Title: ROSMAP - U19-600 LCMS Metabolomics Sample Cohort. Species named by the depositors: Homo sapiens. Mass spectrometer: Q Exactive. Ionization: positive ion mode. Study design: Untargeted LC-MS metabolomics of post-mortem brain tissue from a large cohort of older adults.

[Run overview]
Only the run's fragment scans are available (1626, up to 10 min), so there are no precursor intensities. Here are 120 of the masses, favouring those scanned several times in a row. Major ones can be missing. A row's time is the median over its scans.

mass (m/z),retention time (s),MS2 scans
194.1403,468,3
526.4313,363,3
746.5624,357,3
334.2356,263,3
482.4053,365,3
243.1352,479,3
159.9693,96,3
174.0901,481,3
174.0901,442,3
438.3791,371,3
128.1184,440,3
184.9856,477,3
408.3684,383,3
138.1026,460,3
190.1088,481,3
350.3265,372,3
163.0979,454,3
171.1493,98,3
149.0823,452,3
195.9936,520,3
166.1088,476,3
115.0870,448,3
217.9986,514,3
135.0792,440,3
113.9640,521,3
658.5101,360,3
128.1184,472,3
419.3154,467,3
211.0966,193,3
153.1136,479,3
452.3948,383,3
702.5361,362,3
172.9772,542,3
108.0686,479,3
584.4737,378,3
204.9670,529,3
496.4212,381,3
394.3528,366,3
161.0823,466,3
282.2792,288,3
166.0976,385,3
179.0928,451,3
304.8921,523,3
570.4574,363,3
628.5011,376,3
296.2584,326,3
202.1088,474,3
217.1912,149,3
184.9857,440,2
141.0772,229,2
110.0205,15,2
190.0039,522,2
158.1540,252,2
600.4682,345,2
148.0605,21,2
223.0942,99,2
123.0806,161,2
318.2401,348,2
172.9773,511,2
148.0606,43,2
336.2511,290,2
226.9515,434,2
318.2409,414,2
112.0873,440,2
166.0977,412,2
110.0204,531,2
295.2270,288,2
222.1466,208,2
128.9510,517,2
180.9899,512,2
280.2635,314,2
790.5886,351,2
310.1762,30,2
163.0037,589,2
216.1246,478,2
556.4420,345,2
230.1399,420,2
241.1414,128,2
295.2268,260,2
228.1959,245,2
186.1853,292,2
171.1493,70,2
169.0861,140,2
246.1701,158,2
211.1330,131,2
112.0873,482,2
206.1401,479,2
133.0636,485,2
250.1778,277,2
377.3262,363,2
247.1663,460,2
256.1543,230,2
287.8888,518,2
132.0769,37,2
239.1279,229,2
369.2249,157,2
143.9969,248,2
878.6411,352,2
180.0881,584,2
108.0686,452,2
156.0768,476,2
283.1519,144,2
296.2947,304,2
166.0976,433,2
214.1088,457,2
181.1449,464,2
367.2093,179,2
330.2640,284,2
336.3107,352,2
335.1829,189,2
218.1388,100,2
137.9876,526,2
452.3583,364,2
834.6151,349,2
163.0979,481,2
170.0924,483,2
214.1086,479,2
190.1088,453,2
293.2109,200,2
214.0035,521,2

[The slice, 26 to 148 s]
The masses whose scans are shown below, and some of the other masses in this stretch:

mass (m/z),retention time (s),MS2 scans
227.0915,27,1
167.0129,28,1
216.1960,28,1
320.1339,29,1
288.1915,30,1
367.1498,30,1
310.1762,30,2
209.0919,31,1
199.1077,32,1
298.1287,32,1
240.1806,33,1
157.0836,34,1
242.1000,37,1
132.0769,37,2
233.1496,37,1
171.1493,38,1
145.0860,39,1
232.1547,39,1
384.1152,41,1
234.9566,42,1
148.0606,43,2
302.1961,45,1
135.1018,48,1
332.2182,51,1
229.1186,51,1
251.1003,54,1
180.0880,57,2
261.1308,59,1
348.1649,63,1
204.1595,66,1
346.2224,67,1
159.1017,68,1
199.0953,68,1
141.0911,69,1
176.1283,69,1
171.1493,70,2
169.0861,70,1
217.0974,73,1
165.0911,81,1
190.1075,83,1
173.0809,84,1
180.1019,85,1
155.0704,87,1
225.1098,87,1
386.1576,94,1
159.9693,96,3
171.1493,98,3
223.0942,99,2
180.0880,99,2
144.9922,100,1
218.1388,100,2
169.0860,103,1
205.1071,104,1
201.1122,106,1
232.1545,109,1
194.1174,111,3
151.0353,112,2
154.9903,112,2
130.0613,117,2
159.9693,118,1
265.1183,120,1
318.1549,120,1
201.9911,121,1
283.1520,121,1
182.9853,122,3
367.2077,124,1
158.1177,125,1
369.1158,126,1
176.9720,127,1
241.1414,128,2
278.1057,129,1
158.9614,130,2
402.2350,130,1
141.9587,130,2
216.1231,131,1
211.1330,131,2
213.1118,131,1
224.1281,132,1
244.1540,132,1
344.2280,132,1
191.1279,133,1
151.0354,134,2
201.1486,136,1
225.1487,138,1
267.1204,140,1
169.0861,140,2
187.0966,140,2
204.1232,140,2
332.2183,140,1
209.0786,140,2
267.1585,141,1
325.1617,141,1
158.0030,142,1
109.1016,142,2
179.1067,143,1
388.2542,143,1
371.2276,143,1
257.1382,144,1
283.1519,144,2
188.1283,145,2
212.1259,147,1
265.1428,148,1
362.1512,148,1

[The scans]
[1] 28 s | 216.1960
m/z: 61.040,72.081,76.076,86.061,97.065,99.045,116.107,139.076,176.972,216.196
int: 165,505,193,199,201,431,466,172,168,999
Ion formula C12H26NO2+; adduct and structure open.
Annotated peaks:
  97.065 C6H9O+
  99.045 C5H7O2+
  216.196 C12H26NO2+ (precursor)

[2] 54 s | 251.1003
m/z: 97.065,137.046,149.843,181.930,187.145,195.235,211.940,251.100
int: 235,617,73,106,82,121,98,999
Ion formula C10H16N2NaO4+; adduct and structure open. This ion alone may not settle the call.
Annotated peaks:
  97.065 C6H9O+ loss of C4H7N2NaO3
  251.100 C10H16N2NaO4+ (precursor)

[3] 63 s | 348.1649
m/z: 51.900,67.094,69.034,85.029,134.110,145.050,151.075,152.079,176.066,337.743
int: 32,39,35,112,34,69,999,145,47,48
C15H26NO8+; most likely C15H22O8 as [M+NH4]+. No structure assigned.
Annotated peaks:
  85.029 C4H5O2+
  145.050 C6H9O4+
  151.075 C9H11O2+ loss of C6H15NO6

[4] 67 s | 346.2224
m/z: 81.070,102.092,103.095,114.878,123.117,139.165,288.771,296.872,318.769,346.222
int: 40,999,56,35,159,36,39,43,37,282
Ion formula probably C17H32NO6+. This scan alone may not settle the call.
Annotated peaks:
  81.070 C6H9+
  102.092 C5H12NO+
  123.117 C9H15+
  346.222 C17H32NO6+ (precursor)

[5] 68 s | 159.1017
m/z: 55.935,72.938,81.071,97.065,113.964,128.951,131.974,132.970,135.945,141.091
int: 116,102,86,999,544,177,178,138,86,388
C8H15O3+; most likely C8H14O3 as [M+H]+. No structure assigned.
Annotated peaks:
  81.071 C6H9+ loss of C2H6O3
  97.065 C6H9O+ loss of C2H6O2
  141.091 C8H13O2+ loss of H2O

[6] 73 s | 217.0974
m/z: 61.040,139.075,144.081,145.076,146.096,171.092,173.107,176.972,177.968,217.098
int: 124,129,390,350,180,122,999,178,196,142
C12H13N2O2+; most likely C12H12N2O2 as [M+H]+. No structure assigned.
Annotated peaks:
  139.075 C8H11O2+ loss of C4H2N2
  144.081 C10H10N+ loss of C2H3NO2
  145.076 C9H9N2+ loss of C3H4O2
  146.096 C10H12N+ loss of C2HNO2
  171.092 C11H11N2+ loss of CH2O2
  173.107 C11H13N2+ loss of CO2
  217.098 C12H13N2O2+ (precursor)

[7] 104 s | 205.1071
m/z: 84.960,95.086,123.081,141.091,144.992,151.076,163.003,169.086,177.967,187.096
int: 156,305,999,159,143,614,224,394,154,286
C9H17O5+; most likely C9H16O5 as [M+H]+. No structure assigned.
Annotated peaks:
  95.086 C7H11+ loss of C2H6O5
  123.081 C8H11O+
  141.091 C8H13O2+ loss of CH2O2 + H2O
  151.076 C9H11O2+ loss of 3 H2O
  169.086 C9H13O3+ loss of 2 H2O
  187.096 C9H15O4+ loss of H2O
Ranked candidates for C9H16O5 [M+H]+:
  4-hydroxynonanedioic acid, O=C(O)CCCCC(O)CCC(=O)O, p=0.11
  not listed, p=0.89

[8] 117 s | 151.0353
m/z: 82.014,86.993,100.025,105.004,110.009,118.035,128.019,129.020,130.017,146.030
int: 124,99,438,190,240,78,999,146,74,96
Likely magnesium adduct ion: MgC5H7N2O2+.

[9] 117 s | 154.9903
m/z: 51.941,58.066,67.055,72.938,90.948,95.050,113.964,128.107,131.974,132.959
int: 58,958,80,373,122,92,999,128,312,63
Likely iron adduct ion: FeC4H7N2O+. This scan alone may not settle the call.

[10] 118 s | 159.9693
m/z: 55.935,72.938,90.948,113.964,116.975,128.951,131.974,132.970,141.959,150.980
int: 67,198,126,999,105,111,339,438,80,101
Reads as inorganic or metal-containing ion.

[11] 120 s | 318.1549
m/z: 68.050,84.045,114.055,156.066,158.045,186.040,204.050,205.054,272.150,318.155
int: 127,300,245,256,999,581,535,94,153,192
C14H24NO7+; most likely C14H23NO7 as [M+H]+. No structure assigned. Class: Carboxylic acids and derivatives.
Annotated peaks:
  68.050 C4H6N+
  84.045 C4H6NO+
  114.055 C5H8NO2+
  156.066 C7H10NO3+ loss of C7H14O4
  158.045 C6H8NO4+ loss of C8H16O3
  186.040 C7H8NO5+ loss of C7H16O2
  204.050 C7H10NO6+ loss of C7H14O
  272.150 C13H22NO5+ loss of CH2O2
  318.155 C14H24NO7+ (precursor)

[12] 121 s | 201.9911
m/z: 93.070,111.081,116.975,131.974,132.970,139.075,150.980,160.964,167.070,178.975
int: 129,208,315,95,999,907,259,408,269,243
Likely iron adduct ion: FeC4H8N3O3+.

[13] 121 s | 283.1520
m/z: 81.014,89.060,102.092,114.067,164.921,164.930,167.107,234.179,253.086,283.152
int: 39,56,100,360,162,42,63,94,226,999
Low-mass fragments fit 114.067 C4H8N3O+, 102.092 C5H12NO+, 89.060 C4H9O2+. Often a marker: 89.060 (polyethylene glycol unit); isomers are possible.

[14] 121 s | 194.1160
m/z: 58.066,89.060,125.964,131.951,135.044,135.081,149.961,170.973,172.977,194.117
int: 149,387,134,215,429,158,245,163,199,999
Reads as inorganic or metal-containing ion. This scan alone may not settle the call.

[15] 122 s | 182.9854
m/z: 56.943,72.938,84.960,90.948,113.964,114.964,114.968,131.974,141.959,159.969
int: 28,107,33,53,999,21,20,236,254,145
Reads as inorganic or metal-containing ion.

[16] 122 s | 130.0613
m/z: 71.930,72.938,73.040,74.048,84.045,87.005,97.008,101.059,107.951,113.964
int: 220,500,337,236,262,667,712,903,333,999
Low-mass fragments fit 84.045 C4H6NO+. Often a marker: 84.045 (glutamate or glutamine fragment); isomers are possible.

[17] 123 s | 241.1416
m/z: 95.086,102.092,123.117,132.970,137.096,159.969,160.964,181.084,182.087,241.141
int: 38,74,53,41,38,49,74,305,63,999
Ion formula probably C11H22NaO4+. This scan alone may not settle the call.
Annotated peaks:
  95.086 C7H11+
  123.117 C9H15+
  137.096 C9H13O+
  181.084 C8H14NaO3+ loss of C3H8O
  241.141 C11H22NaO4+ (precursor)

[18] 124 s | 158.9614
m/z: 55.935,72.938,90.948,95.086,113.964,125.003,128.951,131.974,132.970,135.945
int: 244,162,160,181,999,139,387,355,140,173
Reads as salt cluster ion.

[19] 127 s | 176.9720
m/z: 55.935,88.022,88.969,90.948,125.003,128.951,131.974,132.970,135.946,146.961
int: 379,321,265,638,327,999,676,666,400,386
Reads as inorganic or metal-containing ion.

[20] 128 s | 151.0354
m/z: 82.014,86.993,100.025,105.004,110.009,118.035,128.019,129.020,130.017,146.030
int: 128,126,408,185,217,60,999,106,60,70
Likely magnesium adduct ion: MgC5H7N2O2+.

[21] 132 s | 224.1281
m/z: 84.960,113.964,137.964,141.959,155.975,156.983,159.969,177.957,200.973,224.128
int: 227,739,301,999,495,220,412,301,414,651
Ion formula C12H18NO3+; adduct and structure open. This ion alone may not settle the call. Much of the strong signal is not assigned to this ion.

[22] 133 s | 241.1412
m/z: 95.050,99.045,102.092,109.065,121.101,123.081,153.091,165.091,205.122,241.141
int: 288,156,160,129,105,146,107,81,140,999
Ion formula probably C11H22NaO4+. This scan alone may not settle the call.
Annotated peaks:
  95.050 C6H7O+
  99.045 C5H7O2+
  109.065 C7H9O+
  121.101 C9H13+
  123.081 C8H11O+
  153.091 C9H13O2+
  241.141 C11H22NaO4+ (precursor)

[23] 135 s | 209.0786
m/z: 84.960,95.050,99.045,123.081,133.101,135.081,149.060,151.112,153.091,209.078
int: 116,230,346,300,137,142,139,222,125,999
C9H14NaO4+; most likely C9H14O4 as [M+Na]+. No structure assigned. This scan alone may not settle the call.
Annotated peaks:
  95.050 C6H7O+ loss of C3H7NaO3
  99.045 C5H7O2+ loss of C4H7NaO2
  123.081 C8H11O+ loss of CH3NaO3
  135.081 C9H11O+
  149.060 C9H9O2+
  209.078 C9H14NaO4+ (precursor)

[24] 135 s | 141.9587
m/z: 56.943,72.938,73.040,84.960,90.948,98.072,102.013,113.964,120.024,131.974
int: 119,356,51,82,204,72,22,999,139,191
Reads as inorganic or metal-containing ion.

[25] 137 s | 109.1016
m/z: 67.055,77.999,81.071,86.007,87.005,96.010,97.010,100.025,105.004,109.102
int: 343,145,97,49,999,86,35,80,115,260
Ion formula C8H13+; adduct and structure open. This scan alone may not settle the call. Much of the strong signal is not assigned to this ion.

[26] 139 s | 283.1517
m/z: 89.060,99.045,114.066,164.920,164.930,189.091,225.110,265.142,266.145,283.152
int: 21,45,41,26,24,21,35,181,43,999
C13H24NaO5+; most likely C13H24O5 as [M+Na]+. No structure assigned. This scan alone may not settle the call.
Annotated peaks:
  89.060 C4H9O2+ loss of C9H15NaO3
  99.045 C5H7O2+ loss of C8H17NaO3
  225.110 C10H18NaO4+ loss of C3H6O
  265.142 C13H22NaO4+ loss of H2O
  283.152 C13H24NaO5+ (precursor)

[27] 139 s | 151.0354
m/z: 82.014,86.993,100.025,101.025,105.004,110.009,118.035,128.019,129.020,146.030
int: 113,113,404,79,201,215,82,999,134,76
Likely magnesium adduct ion: MgC5H7N2O2+.

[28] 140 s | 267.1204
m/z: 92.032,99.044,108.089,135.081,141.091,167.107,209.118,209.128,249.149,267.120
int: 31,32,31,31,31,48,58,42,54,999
Ion formula probably C12H20NaO5+. This scan alone may not settle the call.

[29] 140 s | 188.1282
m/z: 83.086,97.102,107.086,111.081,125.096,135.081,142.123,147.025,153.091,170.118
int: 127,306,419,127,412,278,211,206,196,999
Tentatively 9-amino-9-oxononanoic acid, NC(=O)CCCCCCCC(=O)O (C9H17NO3, [M+H]+). Class: Fatty Acyls.
Annotated peaks:
  83.086 C6H11+ loss of C3H7NO3
  97.102 C7H13+ loss of C2H5NO3
  107.086 C8H11+
  111.081 C7H11O+ loss of C2H7NO2
  125.096 C8H13O+ loss of CH5NO2
  135.081 C9H11O+ loss of 2 H2O + NH3
  142.123 C8H16NO+ loss of CH2O2
  153.091 C9H13O2+ loss of H2O + NH3
  170.118 C9H16NO2+ loss of H2O
Ranked candidates for C9H17NO3 [M+H]+:
  9-amino-9-oxononanoic acid, NC(=O)CCCCCCCC(=O)O, p=0.51
  8-amino-7-oxononanoic acid, CC(N)C(=O)CCCCCC(=O)O, p=0.07
  8-amino-2-methyl-8-oxooctanoic acid, CC(CCCCCC(N)=O)C(=O)O, p=0.05
  not listed, p=0.37

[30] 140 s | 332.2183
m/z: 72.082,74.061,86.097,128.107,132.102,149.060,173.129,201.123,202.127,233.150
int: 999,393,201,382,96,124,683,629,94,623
C15H30N3O5+; most likely C15H29N3O5 as [M+H]+. No structure assigned. Class: Polypeptides.
Annotated peaks:
  72.082 C4H10N+
  74.061 C3H8NO+
  86.097 C5H12N+
  128.107 C7H14NO+
  132.102 C6H14NO2+
  149.060 C9H9O2+
  173.129 C8H17N2O2+ loss of C7H13NO3
  201.123 C9H17N2O3+ loss of C6H13NO2
  233.150 C10H21N2O4+ loss of C5H9NO
Ranked candidates for C15H29N3O5 [M+H]+:
  Val-Thr-Leu, CC(C)CC(NC(=O)C(NC(=O)C(N)C(C)C)C(C)O)C(=O)O, p=0.16
  Val-Thr-Ile, CCC(C)C(NC(=O)C(NC(=O)C(N)C(C)C)C(C)O)C(=O)O, p=0.06
  not listed, p=0.78

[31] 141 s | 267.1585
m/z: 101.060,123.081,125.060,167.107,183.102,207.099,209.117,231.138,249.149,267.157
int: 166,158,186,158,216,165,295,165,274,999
Candidate ion formulas, none certain: C15H23O4+ 0.81. If C15H23O4+: assigned ions: 249.149 C15H21O3+, 231.138 C15H19O2+, 209.117 C12H17O3+, 183.102 C10H15O3+, 167.107 C10H15O2+, 125.060 C7H9O2+, 123.081 C8H11O+, 101.060 C5H9O2+. Neutral losses: H2O to 249.149, 2 H2O to 231.138.

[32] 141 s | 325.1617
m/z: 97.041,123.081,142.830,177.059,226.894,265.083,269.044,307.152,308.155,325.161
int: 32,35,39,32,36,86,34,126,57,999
Neutral losses: H2O to 307.152. Low-mass fragments fit 123.081 C8H11O+.

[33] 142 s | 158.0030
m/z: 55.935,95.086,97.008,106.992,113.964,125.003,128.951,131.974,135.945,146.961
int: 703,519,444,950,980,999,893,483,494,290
Likely iron adduct ion: FeC5H10O2+.

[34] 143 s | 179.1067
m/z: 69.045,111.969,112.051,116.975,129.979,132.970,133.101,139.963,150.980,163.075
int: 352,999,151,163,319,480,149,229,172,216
Ion formula C11H15O2+; adduct and structure open. This scan alone may not settle the call. Much of the strong signal is not assigned to this ion.

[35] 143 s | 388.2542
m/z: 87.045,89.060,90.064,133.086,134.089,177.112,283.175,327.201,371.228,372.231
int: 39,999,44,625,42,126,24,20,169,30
C16H34O9, seen as [M+NH4]+; assigned to Octaethylene glycol, OCCOCCOCCOCCOCCOCCOCCOCCO. Class: Organooxygen compounds.
Annotated peaks:
  89.060 C4H9O2+ (*CCOCCO)
  133.086 C6H13O3+ (*CCOCCOCCO)
  177.112 C8H17O4+ (*CCOCCOCCOCCO)
Ranked candidates for C16H34O9 [M+NH4]+:
  Octaethylene glycol, OCCOCCOCCOCCOCCOCCOCCOCCO, p=0.90
  not listed, p=0.10

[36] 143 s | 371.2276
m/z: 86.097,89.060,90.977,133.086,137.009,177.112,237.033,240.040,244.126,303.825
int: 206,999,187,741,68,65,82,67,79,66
Elutes with scan 35, and the two masses fit one molecule, C16H34O9, as [M+NH4]+ there and [M+H]+ here. Without that clue: Low-mass fragments fit 133.086 C6H13O3+, 89.060 C4H9O2+, 86.097 C5H12N+. Often a marker: 133.086 (polyethylene glycol unit), 89.060 (polyethylene glycol unit), 86.097 (leucine or isoleucine immonium); isomers are possible.

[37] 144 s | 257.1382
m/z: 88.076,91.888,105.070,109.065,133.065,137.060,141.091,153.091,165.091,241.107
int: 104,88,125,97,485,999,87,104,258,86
C13H21O5+; most likely C13H20O5 as [M+H]+. No structure assigned.
Annotated peaks:
  105.070 C8H9+ loss of C5H12O5
  109.065 C7H9O+ loss of C6H12O4
  133.065 C9H9O+
  137.060 C8H9O2+ loss of C5H12O3
  141.091 C8H13O2+ loss of C5H8O3
  153.091 C9H13O2+ loss of C4H8O3
  165.091 C10H13O2+ loss of C3H8O3
  241.107 C12H17O5+ loss of CH4
Ranked candidates for C13H20O5 [M+H]+:
  2-[4-(3-Hydroxypropyl)-2-methoxyphenoxy]-1,3-propanediol, COc1cc(CCCO)ccc1OC(CO)CO, p=0.24
  not listed, p=0.76

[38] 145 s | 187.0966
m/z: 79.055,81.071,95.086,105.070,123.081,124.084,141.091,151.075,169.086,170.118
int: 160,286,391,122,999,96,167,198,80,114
Elutes with scan 23, and the two masses fit one molecule, C9H14O4, as [M+Na]+ there and [M+H]+ here. That would make the ion C9H15O4+.
Annotated peaks:
  79.055 C6H7+ loss of C3H8O4
  81.071 C6H9+ loss of C3H6O4
  95.086 C7H11+ loss of C2H4O4
  105.070 C8H9+
  123.081 C8H11O+ loss of CH2O2 + H2O
  141.091 C8H13O2+ loss of CH2O2
  151.075 C9H11O2+ loss of 2 H2O
  169.086 C9H13O3+ loss of H2O

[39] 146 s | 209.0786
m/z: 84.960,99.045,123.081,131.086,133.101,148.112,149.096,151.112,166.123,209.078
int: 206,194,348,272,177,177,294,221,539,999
Ion formula probably C9H14NaO4+. This scan alone may not settle the call. Much of the strong signal is not assigned to this ion.

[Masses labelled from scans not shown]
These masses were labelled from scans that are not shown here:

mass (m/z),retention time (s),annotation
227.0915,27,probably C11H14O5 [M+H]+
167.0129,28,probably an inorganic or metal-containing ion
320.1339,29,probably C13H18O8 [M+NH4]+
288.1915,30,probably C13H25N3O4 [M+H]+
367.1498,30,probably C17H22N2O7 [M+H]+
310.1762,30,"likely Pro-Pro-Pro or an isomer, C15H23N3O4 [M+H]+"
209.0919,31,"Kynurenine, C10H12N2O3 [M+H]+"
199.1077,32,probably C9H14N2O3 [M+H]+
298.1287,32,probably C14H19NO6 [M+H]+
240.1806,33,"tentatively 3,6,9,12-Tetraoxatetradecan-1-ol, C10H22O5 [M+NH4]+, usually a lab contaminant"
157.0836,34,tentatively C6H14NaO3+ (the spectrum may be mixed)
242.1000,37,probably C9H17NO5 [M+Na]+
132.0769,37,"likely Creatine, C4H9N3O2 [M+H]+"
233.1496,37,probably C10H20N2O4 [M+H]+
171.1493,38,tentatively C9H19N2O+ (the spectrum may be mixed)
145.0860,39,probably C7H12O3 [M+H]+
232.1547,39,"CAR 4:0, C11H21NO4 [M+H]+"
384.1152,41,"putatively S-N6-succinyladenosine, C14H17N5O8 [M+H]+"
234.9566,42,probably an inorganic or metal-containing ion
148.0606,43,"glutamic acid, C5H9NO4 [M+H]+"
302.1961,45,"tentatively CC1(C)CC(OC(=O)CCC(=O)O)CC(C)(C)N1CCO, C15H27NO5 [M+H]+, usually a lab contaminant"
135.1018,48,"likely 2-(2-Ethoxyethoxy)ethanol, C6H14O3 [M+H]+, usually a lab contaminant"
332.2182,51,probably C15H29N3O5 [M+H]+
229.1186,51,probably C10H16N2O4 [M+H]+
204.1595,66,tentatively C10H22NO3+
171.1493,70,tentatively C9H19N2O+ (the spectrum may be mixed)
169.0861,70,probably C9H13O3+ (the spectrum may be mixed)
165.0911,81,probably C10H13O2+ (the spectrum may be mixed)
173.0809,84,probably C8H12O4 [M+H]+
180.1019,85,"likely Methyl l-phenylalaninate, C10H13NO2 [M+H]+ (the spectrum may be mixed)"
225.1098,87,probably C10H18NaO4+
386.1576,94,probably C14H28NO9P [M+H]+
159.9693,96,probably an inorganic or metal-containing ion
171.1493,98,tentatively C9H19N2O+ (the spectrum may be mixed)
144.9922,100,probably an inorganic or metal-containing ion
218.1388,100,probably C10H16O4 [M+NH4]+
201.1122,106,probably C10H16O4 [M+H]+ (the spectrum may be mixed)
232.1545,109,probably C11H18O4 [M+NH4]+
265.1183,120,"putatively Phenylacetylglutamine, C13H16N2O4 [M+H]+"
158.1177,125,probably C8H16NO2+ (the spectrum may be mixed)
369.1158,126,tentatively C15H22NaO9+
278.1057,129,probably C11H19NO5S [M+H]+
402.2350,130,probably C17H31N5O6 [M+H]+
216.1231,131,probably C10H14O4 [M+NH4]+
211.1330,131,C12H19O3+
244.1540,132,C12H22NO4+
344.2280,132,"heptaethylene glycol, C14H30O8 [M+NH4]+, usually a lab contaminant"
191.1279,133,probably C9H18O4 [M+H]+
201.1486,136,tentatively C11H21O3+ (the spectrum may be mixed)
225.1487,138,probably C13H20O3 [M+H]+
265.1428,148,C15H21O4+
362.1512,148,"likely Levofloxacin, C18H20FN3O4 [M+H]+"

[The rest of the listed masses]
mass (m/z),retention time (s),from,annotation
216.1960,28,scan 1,C12H26NO2+
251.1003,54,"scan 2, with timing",probably [M+Na]+ of the molecule that gives 229.1186 (C10H16N2O4)
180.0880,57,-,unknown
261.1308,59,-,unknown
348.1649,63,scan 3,probably C15H22O8 [M+NH4]+
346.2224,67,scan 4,tentatively C17H32NO6+
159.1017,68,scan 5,probably C8H14O3 [M+H]+
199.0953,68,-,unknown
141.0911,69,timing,probably [M+H-H2O]+ of the molecule that gives 159.1017 (C8H14O3)
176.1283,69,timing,probably [M+NH4]+ of the molecule that gives 159.1017 (C8H14O3)
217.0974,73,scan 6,probably C12H12N2O2 [M+H]+
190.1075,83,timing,probably [M+NH4]+ of the molecule that gives 173.0809 (C8H12O4)
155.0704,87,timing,probably [M+H-H2O]+ of the molecule that gives 173.0809 (C8H12O4)
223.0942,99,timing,probably [M+Na]+ of the molecule that gives 218.1388 (C10H16O4)
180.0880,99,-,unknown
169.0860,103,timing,probably [M+H-2H2O]+ of the molecule that gives 205.1071 (C9H16O5)
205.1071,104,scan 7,probably C9H16O5 [M+H]+
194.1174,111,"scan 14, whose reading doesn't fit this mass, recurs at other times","unknown (perhaps background, or a peak's tail)"
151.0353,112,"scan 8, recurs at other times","probably a magnesium adduct ion (perhaps background, or a peak's tail)"
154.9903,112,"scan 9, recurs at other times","probably an iron adduct ion (perhaps background, or a peak's tail)"
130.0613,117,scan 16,unknown
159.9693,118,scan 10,probably an inorganic or metal-containing ion
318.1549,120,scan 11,probably C14H23NO7 [M+H]+
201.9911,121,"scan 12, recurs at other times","probably an iron adduct ion (perhaps background, or a peak's tail)"
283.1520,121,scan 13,unknown
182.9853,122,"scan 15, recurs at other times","probably an inorganic or metal-containing ion (perhaps background, or a peak's tail)"
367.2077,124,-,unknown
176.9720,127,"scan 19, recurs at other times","probably an inorganic or metal-containing ion (perhaps background, or a peak's tail)"
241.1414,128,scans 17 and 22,tentatively C11H22NaO4+
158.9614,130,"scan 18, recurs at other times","probably a salt cluster ion (perhaps background, or a peak's tail)"
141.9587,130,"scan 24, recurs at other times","probably an inorganic or metal-containing ion (perhaps background, or a peak's tail)"
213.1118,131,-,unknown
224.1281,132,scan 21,probably C12H18NO3+ (the spectrum may be mixed)
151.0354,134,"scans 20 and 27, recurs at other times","probably a magnesium adduct ion (perhaps background, or a peak's tail)"
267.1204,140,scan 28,tentatively C12H20NaO5+
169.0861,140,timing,probably [M+H-H2O]+ of the molecule that gives 187.0966 (C9H14O4)
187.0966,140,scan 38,probably C9H14O4 [M+H]+
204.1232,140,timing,probably [M+NH4]+ of the molecule that gives 187.0966 (C9H14O4)
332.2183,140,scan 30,probably C15H29N3O5 [M+H]+
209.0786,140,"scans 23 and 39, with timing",probably [M+Na]+ of the molecule that gives 187.0966 (C9H14O4)
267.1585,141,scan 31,unknown
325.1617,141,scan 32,unknown
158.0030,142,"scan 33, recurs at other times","probably an iron adduct ion (perhaps background, or a peak's tail)"
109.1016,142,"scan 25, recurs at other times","probably C8H13+ (the spectrum may be mixed) (perhaps background, or a peak's tail)"
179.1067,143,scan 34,probably C11H15O2+ (the spectrum may be mixed)
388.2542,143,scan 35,"Octaethylene glycol, C16H34O9 [M+NH4]+, usually a lab contaminant"
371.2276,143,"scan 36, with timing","probably [M+H]+ of the molecule that gives 388.2542 (Octaethylene glycol), usually a lab contaminant"
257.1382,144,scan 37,probably C13H20O5 [M+H]+
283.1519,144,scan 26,probably C13H24O5 [M+Na]+
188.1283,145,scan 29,"tentatively 9-amino-9-oxononanoic acid, C9H17NO3 [M+H]+"
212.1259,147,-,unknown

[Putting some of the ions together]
- At 51 s, 2 masses probably come from one molecule, C10H16N2O4: 229.1186 [M+H]+ and 251.1003 [M+Na]+.
- At 68 s, 3 masses probably come from one molecule, C8H14O3: 159.1017 [M+H]+, 176.1283 [M+NH4]+ and 141.0911 [M+H-H2O]+.
- At 84 s, 3 masses probably come from one molecule, C8H12O4: 173.0809 [M+H]+, 190.1075 [M+NH4]+ and 155.0704 [M+H-H2O]+.
- At 100 s, 2 masses probably come from one molecule, C10H16O4: 218.1388 [M+NH4]+ and 223.0942 [M+Na]+.
- At 104 s, 2 masses probably come from one molecule, C9H16O5: 205.1071 [M+H]+ and 169.0860 [M+H-2H2O]+.
- At 140 s, 4 masses probably come from one molecule, C9H14O4: 187.0966 [M+H]+, 209.0786 [M+Na]+, 204.1232 [M+NH4]+ and 169.0861 [M+H-H2O]+.
- At 143 s, 2 masses probably come from one molecule, Octaethylene glycol (C16H34O9), usually a lab contaminant: 388.2542 [M+NH4]+ and 371.2276 [M+H]+.